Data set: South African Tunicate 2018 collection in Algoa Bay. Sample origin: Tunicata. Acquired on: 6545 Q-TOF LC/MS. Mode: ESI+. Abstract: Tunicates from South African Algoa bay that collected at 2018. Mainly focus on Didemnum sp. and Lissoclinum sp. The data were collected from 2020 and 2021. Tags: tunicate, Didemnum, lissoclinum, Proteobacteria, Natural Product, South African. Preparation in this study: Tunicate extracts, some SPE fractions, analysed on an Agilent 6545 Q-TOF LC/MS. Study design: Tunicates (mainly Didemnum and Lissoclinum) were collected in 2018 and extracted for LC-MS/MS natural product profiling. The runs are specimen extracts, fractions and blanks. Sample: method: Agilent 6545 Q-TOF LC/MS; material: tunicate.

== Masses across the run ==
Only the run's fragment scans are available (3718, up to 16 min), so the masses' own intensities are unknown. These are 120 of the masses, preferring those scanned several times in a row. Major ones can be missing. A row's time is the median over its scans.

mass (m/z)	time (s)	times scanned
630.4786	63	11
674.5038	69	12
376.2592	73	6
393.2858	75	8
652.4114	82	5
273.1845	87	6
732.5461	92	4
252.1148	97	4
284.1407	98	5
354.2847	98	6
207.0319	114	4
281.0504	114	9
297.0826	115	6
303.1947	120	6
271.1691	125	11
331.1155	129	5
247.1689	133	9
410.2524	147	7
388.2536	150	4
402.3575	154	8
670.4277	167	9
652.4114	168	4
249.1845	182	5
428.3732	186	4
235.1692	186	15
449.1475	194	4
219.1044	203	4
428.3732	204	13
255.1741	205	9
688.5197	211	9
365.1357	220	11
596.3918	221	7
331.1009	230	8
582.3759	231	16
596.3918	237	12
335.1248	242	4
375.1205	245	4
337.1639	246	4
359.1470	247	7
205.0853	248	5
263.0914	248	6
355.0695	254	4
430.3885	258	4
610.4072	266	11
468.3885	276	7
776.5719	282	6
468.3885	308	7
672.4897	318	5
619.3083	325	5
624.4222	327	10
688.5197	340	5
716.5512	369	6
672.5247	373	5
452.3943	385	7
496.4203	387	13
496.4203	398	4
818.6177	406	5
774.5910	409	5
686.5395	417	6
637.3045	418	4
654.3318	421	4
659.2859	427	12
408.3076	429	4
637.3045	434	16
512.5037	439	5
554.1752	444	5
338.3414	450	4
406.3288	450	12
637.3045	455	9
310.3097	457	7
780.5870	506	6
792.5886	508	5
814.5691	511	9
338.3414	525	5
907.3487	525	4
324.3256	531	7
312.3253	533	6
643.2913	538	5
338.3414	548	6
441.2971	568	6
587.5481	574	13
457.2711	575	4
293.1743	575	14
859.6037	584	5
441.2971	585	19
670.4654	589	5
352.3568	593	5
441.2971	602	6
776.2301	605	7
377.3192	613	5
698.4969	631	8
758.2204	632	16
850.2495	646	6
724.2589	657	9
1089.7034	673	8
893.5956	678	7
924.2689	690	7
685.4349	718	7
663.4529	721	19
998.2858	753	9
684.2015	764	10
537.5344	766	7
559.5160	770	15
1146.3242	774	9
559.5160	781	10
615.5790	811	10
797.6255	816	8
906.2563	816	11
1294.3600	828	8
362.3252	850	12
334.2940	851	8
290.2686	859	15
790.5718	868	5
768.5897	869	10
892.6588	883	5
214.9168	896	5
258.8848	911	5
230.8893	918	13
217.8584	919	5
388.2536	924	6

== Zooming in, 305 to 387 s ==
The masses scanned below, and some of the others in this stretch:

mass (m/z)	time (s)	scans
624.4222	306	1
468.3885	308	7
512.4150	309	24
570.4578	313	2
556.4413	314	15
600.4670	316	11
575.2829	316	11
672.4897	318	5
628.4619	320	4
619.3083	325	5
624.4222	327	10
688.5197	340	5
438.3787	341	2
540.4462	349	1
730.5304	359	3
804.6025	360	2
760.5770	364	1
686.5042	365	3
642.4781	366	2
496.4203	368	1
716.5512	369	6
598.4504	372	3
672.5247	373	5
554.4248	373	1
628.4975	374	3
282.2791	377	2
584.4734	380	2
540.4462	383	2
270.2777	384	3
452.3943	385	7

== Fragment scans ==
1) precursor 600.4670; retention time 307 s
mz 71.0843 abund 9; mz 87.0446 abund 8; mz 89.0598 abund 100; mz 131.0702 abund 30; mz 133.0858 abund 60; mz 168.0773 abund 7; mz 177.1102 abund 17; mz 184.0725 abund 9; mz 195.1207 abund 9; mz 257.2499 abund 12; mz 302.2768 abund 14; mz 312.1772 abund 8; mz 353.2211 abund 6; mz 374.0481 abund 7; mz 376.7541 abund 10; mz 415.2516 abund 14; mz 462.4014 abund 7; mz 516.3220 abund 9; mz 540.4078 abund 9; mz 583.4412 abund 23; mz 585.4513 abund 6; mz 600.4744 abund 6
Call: Tentatively Polidocanol, CCCCCCCCCCCCOCCOCCOCCOCCOCCOCCOCCOCCOCCO or a related isomer (C30H62O10, [M+NH4]+). (p = 0.62). Class: Organooxygen compounds.
Peak formulas, by exact mass:
- 87.0446 C4H7O2+
- 89.0598 C4H9O2+
- 131.0702 C6H11O3+
- 133.0858 C6H13O3+
- 415.2516 C18H39O10+
- 540.4078 C27H58NO9+ loss of C3H8O
- 583.4412 C30H63O10+ loss of NH3
- 600.4744 C30H66NO10+ precursor

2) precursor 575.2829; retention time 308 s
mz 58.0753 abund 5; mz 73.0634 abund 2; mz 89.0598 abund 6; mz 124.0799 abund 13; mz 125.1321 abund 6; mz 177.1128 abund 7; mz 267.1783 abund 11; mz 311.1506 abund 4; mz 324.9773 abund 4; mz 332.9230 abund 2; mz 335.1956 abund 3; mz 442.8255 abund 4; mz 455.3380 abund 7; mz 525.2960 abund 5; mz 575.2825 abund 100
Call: Tentative composition C29H44NaO10+. This scan alone may not settle the call.

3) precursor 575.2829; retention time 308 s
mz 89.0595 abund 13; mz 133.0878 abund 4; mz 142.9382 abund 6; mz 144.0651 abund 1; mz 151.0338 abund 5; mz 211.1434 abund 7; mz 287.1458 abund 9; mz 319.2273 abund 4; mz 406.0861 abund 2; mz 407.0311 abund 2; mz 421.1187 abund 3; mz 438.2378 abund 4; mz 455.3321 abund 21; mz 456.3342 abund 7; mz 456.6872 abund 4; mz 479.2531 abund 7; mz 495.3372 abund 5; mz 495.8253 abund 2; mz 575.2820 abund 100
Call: Tentative composition C29H44NaO10+. This scan alone may not settle the call.

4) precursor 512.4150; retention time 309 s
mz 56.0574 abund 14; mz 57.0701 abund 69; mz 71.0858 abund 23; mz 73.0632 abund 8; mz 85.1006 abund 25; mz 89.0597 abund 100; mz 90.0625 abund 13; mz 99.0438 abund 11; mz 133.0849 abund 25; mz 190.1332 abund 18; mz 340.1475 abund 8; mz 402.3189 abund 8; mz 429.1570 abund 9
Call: Tentatively Dodecylheptaglycol, CCCCCCCCCCCCOCCOCCOCCOCCOCCOCCOCCO or a related isomer (C26H54O8, [M+NH4]+). (p = 0.58). Class: Organooxygen compounds. This scan alone may not settle the call.
Peak formulas, by exact mass:
- 57.0701 C4H9+
- 71.0858 C5H11+
- 85.1006 C6H13+
- 89.0597 C4H9O2+
- 99.0438 C5H7O2+
- 133.0849 C6H13O3+

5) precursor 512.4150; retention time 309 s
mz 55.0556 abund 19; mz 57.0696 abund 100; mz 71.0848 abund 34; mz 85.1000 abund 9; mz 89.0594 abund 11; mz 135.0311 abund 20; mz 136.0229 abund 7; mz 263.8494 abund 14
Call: Tentatively Dodecylheptaglycol, CCCCCCCCCCCCOCCOCCOCCOCCOCCOCCOCCO or a related isomer (C26H54O8, [M+NH4]+). (p = 0.51).
Peak formulas, by exact mass:
- 57.0696 C4H9+
- 71.0848 C5H11+
- 89.0594 C4H9O2+

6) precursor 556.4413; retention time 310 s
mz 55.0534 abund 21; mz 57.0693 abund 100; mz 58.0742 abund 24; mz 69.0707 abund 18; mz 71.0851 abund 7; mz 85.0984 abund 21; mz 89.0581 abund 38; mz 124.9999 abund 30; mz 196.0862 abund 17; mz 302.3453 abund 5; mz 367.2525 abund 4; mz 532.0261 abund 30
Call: Tentatively Octaethylene glycol monododecyl ether, CCCCCCCCCCCCOCCOCCOCCOCCOCCOCCOCCOCCO or a related isomer (C28H58O9, [M+NH4]+). Much of the strong signal is not assigned to this ion.

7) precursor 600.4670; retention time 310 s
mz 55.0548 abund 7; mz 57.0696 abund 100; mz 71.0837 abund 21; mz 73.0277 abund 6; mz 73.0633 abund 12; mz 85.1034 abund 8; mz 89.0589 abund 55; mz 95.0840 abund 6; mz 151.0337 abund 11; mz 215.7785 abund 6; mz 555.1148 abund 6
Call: Tentatively Polidocanol, CCCCCCCCCCCCOCCOCCOCCOCCOCCOCCOCCOCCOCCO or a related isomer (C30H62O10, [M+NH4]+). This scan alone may not settle the call. (p = 0.58).
Peak formulas, by exact mass:
- 55.0548 C4H7+
- 57.0696 C4H9+
- 73.0277 C3H5O2+
- 89.0589 C4H9O2+

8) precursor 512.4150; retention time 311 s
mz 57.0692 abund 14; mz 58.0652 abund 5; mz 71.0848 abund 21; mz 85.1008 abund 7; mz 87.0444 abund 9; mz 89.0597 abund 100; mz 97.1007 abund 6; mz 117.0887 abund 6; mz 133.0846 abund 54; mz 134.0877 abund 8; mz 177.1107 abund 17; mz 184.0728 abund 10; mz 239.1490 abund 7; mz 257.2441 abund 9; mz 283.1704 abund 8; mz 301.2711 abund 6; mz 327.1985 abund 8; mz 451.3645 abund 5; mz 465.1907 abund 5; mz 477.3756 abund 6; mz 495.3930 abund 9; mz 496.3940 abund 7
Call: Tentatively Dodecylheptaglycol, CCCCCCCCCCCCOCCOCCOCCOCCOCCOCCOCCO or a related isomer (C26H54O8, [M+NH4]+). (p = 0.67). Class: Organooxygen compounds.
Peak formulas, by exact mass:
- 57.0692 C4H9+
- 71.0848 C5H11+
- 85.1008 C6H13+
- 87.0444 C4H7O2+
- 89.0597 C4H9O2+
- 97.1007 C7H13+
- 239.1490 C10H23O6+
- 451.3645 C24H51O7+ loss of C2H7NO
- 477.3756 C26H53O7+ loss of H2O + NH3

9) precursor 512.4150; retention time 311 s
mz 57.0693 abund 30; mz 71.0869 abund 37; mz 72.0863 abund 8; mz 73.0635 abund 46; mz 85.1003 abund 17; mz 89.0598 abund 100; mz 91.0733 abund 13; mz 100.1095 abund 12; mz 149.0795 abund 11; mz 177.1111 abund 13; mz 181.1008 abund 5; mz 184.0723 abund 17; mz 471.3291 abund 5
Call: C26H58NO8+; most likely C26H54O8 as [M+NH4]+. No structure assigned. This scan alone may not settle the call. (p = 0.76).
Ranked candidates for C26H54O8 [M+NH4]+:
- Dodecylheptaglycol, CCCCCCCCCCCCOCCOCCOCCOCCOCCOCCOCCO: 45%
- CCCCCCCC(CCCC)OCCOCCOCCOCCOCCOCCOCCO: 4%
- CCCCCCOCCOCCOCCOCCOCCOCCOCCOCCCCCC: 3%
- not listed: 48%
Peak formulas, by exact mass:
- 57.0693 C4H9+
- 85.1003 C6H13+
- 89.0598 C4H9O2+
- 177.1111 C8H17O4+
- 181.1008 C14H13+

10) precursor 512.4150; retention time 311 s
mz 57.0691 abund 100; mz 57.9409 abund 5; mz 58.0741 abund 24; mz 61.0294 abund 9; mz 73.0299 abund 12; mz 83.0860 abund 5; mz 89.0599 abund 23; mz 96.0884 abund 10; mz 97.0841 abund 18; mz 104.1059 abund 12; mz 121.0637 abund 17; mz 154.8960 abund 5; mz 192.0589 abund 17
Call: C26H58NO8+; most likely C26H54O8 as [M+NH4]+. No structure assigned. This scan alone may not settle the call. (p = 0.75).
Ranked candidates for C26H54O8 [M+NH4]+:
- Dodecylheptaglycol, CCCCCCCCCCCCOCCOCCOCCOCCOCCOCCOCCO: 35%
- not listed: 65%
Peak formulas, by exact mass:
- 57.0691 C4H9+
- 83.0860 C6H11+
- 89.0599 C4H9O2+
- 121.0637 C8H9O+

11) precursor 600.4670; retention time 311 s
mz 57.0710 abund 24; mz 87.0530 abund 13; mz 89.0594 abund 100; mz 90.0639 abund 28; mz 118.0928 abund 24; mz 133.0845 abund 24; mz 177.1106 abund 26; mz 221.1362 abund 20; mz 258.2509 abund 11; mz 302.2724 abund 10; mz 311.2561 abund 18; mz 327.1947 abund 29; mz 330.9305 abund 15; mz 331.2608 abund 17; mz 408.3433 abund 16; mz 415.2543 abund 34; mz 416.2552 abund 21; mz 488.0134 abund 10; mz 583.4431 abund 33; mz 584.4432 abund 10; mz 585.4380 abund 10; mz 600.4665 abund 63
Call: Tentatively Polidocanol, CCCCCCCCCCCCOCCOCCOCCOCCOCCOCCOCCOCCOCCO or a related isomer (C30H62O10, [M+NH4]+).

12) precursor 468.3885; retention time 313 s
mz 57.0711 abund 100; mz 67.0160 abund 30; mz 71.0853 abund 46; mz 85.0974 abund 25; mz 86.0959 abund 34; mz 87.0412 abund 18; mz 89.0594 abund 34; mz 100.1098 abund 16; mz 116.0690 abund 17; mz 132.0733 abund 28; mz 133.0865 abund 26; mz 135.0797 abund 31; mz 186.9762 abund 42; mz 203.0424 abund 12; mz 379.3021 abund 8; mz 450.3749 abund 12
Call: Tentative composition C24H54NO7+.

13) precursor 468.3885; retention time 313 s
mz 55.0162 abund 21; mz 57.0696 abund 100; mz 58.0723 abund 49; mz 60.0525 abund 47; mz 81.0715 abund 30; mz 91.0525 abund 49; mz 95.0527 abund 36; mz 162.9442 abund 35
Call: Tentative composition C24H54NO7+. This scan alone may not settle the call. Much of the strong signal is not assigned to this ion.

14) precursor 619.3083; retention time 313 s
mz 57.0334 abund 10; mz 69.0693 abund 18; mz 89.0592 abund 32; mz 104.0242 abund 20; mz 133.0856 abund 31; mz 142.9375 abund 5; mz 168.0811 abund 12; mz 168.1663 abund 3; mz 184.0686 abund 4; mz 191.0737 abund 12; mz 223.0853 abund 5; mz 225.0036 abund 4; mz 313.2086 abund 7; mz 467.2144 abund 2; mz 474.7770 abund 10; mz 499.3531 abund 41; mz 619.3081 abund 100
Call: By mass alone: 89.0592 C4H9O2+, 69.0693 C5H9+, 57.0334 C3H5O+. Often a marker: 89.0592 (polyethylene glycol unit); isomers are possible.

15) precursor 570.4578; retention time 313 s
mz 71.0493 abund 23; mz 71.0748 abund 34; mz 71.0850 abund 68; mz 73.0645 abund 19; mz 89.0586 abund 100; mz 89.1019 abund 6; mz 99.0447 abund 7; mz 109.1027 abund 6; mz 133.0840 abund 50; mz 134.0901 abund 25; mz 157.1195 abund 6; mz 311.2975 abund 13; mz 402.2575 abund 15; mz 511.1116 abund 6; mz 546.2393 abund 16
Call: Tentative composition C29H64NO9+. This scan alone may not settle the call.

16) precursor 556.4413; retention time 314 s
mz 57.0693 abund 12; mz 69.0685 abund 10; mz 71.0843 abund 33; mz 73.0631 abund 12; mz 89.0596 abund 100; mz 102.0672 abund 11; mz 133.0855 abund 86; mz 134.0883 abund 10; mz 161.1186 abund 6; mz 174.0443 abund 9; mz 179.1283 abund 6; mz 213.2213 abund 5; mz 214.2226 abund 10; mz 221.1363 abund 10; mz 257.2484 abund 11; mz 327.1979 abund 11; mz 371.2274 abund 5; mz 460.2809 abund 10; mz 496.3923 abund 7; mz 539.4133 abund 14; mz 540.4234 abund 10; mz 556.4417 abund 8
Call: C28H62NO9+; most likely C28H58O9 as [M+NH4]+. No structure assigned. This scan alone may not settle the call. (p = 0.88).
Ranked candidates for C28H58O9 [M+NH4]+:
- Octaethylene glycol monododecyl ether, CCCCCCCCCCCCOCCOCCOCCOCCOCCOCCOCCOCCO: 44%
- not listed: 56%
Peak formulas, by exact mass:
- 57.0693 C4H9+
- 89.0596 C4H9O2+
- 133.0855 C6H13O3+
- 179.1283 C8H19O4+
- 213.2213 C14H29O+
- 257.2484 C16H33O2+
- 371.2274 C16H35O9+
- 539.4133 C28H59O9+ loss of NH3
- 556.4417 C28H62NO9+ precursor

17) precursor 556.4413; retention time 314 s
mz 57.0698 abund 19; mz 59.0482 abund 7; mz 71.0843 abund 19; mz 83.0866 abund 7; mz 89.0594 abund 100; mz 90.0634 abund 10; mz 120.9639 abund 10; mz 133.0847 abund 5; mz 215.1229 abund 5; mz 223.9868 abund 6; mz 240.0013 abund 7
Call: Tentatively Octaethylene glycol monododecyl ether, CCCCCCCCCCCCOCCOCCOCCOCCOCCOCCOCCOCCO or a related isomer (C28H58O9, [M+NH4]+). This scan alone may not settle the call. (p = 0.60).
Peak formulas, by exact mass:
- 57.0698 C4H9+
- 59.0482 C3H7O+
- 89.0594 C4H9O2+

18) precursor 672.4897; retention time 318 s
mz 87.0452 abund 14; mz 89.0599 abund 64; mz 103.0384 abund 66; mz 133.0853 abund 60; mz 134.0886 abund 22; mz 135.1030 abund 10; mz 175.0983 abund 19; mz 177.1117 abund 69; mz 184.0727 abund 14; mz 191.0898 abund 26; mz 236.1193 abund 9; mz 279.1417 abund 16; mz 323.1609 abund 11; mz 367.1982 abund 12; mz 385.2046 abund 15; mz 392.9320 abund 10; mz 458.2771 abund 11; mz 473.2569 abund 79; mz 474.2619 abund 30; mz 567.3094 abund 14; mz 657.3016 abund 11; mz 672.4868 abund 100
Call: Tentative composition C33H70NO12+. (p = 0.80).
Peak formulas, by exact mass:
- 89.0599 C4H9O2+
- 103.0384 C4H7O3+
- 133.0853 C6H13O3+
- 175.0983 C11H13NO+•
- 177.1117 C8H17O4+
- 236.1193 C17H16O+•
- 367.1982 C19H29NO6+•
- 385.2046 C16H33O10+
- 473.2569 C20H41O12+
- 672.4868 C33H70NO12+ precursor

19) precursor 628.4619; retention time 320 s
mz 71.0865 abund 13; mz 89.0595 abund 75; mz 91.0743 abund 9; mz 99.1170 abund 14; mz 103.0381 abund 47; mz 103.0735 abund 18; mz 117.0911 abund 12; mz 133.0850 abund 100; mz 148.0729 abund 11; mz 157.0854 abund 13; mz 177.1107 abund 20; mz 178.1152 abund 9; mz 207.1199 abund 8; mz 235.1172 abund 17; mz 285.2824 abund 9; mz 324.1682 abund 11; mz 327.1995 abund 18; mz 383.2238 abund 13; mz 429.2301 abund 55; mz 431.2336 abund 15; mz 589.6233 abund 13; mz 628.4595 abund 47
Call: Tentative composition C31H66NO11+. (p = 0.57).
Peak formulas, by exact mass:
- 89.0595 C4H9O2+
- 91.0743 C4H11O2+
- 99.1170 C7H15+
- 103.0381 C4H7O3+
- 117.0911 C6H13O2+
- 133.0850 C6H13O3+
- 157.0854 C8H13O3+
- 235.1172 C10H19O6+
- 327.1995 C14H31O8+
- 628.4595 C31H66NO11+ precursor

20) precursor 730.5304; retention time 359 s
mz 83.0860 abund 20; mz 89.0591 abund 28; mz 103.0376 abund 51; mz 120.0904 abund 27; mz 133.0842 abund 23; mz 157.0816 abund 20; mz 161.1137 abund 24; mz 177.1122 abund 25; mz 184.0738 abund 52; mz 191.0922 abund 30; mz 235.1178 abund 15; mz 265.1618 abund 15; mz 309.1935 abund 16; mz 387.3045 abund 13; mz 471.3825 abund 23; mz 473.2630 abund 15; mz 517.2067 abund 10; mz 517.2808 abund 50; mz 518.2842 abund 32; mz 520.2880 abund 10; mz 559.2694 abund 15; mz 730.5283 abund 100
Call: By mass alone: 89.0591 C4H9O2+, 83.0860 C6H11+. Often a marker: 89.0591 (polyethylene glycol unit); isomers are possible.

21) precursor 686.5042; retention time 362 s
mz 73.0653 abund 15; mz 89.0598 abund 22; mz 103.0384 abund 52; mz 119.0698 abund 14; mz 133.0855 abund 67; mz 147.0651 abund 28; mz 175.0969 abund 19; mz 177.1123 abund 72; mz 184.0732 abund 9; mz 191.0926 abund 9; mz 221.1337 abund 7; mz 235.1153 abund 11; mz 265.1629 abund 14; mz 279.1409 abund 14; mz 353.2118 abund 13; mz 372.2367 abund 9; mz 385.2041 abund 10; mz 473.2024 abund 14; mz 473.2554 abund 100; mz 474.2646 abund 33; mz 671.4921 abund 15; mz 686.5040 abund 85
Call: Tentative composition C34H72NO12+. (p = 0.54).
Peak formulas, by exact mass:
- 73.0653 C4H9O+
- 89.0598 C4H9O2+
- 103.0384 C4H7O3+
- 119.0698 C5H11O3+
- 133.0855 C6H13O3+
- 147.0651 C6H11O4+
- 175.0969 C8H15O4+
- 177.1123 C8H17O4+
- 353.2118 C23H29O3+
- 372.2367 C19H34NO6+
- 686.5040 C34H72NO12+ precursor

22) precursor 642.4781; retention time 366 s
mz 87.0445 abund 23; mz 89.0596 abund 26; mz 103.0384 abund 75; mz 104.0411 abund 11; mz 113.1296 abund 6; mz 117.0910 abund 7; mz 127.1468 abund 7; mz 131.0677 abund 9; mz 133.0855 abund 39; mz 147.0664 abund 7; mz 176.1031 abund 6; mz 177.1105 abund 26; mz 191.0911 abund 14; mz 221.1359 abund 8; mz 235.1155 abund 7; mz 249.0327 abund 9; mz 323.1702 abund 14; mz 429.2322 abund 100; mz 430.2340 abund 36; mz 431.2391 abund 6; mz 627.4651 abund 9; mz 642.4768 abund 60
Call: Tentative composition C32H68NO11+. (p = 0.54).
Peak formulas, by exact mass:
- 87.0445 C4H7O2+
- 89.0596 C4H9O2+
- 103.0384 C4H7O3+
- 117.0910 C6H13O2+
- 133.0855 C6H13O3+
- 191.0911 C8H15O5+
- 323.1702 C14H27O8+
- 429.2322 C18H37O11+
- 642.4768 C32H68NO11+ precursor

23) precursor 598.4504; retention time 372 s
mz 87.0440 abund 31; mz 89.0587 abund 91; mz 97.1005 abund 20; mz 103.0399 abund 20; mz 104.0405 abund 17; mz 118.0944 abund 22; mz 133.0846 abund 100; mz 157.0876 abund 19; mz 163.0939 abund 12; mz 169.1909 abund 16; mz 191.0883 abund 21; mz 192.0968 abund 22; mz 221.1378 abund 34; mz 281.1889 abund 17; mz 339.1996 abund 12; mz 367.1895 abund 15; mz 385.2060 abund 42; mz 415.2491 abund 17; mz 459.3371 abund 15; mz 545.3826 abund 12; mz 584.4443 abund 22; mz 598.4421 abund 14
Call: Composition C30H64NO10+; not identified further. This scan alone may not settle the call.

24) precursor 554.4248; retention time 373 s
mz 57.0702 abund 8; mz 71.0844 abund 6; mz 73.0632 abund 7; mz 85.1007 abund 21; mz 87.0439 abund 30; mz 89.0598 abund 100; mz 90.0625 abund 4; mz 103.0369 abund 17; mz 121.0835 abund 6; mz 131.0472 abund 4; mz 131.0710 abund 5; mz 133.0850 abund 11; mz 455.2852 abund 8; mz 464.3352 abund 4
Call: C28H60NO9+; most likely C28H56O9 as [M+NH4]+. No structure assigned. (p = 0.93).
Peak formulas, by exact mass:
- 57.0702 C4H9+
- 85.1007 C6H13+
- 87.0439 C4H7O2+
- 89.0598 C4H9O2+
- 131.0710 C6H11O3+
- 133.0850 C6H13O3+

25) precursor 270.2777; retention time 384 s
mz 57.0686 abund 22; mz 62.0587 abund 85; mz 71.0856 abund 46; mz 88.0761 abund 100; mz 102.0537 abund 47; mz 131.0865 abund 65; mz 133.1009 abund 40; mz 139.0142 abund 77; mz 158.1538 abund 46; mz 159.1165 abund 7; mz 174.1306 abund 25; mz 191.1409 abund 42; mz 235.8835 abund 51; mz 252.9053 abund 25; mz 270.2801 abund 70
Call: Composition C17H36NO+; not identified further. This scan alone may not settle the call.

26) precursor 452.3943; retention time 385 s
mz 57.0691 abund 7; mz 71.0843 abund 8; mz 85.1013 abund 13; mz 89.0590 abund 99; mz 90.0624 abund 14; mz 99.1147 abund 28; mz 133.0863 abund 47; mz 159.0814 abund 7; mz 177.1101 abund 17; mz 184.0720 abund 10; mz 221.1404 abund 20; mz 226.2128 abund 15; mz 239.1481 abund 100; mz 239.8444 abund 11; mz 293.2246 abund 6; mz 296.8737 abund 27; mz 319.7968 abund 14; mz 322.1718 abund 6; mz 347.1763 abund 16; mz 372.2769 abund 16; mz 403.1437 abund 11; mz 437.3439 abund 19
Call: C24H54NO6+; most likely C24H50O6 as [M+NH4]+. No structure assigned. (p = 0.91).
Ranked candidates for C24H50O6 [M+NH4]+:
- CCCCCCCCCCCCCCOCCOCCOCCOCCOCCO: 46%
- CCCCCCCOCCOCCOCCOCCOCCOCCCCCCC: 19%
- CCCCCCCCOCCOCCOCCOCCOCCOCCCCCC: 6%
- CCCCCCCCCCOCCOCCOCCOCCOCCOCCCC: 4%
- not listed: 25%
Peak formulas, by exact mass:
- 57.0691 C4H9+
- 85.1013 C6H13+
- 239.1481 C10H23O6+

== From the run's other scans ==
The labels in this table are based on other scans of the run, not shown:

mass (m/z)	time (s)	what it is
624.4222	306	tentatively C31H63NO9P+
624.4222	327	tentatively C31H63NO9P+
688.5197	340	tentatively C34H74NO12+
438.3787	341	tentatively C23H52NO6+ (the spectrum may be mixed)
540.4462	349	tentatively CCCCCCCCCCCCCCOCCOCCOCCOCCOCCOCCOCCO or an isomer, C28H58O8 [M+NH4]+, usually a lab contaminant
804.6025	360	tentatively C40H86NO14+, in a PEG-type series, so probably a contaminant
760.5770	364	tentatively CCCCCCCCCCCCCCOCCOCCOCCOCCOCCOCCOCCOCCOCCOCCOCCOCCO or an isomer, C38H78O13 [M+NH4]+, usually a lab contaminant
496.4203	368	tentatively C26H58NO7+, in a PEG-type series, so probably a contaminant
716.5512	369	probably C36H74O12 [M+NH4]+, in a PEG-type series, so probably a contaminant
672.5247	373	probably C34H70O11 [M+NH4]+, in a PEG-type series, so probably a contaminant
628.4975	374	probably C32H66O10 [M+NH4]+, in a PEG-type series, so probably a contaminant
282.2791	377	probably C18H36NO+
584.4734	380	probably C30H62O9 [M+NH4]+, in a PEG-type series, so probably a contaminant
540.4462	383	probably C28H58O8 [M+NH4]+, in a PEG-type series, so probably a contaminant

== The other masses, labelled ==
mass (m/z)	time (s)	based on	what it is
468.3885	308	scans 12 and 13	tentatively C24H54NO7+
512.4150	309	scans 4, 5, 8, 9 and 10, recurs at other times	tentatively Dodecylheptaglycol or an isomer, C26H54O8 [M+NH4]+, usually a lab contaminant (perhaps background, or a peak's tail)
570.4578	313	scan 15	tentatively C29H64NO9+
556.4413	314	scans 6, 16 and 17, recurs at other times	tentatively Octaethylene glycol monododecyl ether or an isomer, C28H58O9 [M+NH4]+ (the spectrum may be mixed), usually a lab contaminant (perhaps background, or a peak's tail)
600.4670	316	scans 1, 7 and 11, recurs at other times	tentatively Polidocanol or an isomer, C30H62O10 [M+NH4]+, usually a lab contaminant (perhaps background, or a peak's tail)
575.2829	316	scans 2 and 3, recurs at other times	tentatively C29H44NaO10+ (perhaps background, or a peak's tail)
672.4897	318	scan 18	tentatively C33H70NO12+
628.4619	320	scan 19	tentatively C31H66NO11+
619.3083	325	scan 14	no label
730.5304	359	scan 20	no label
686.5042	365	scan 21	tentatively C34H72NO12+
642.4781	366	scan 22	tentatively C32H68NO11+
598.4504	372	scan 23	probably C30H64NO10+
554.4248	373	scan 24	probably C28H56O9 [M+NH4]+
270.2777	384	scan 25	probably C17H36NO+
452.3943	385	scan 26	probably C24H50O6 [M+NH4]+, in a PEG-type series, so probably a contaminant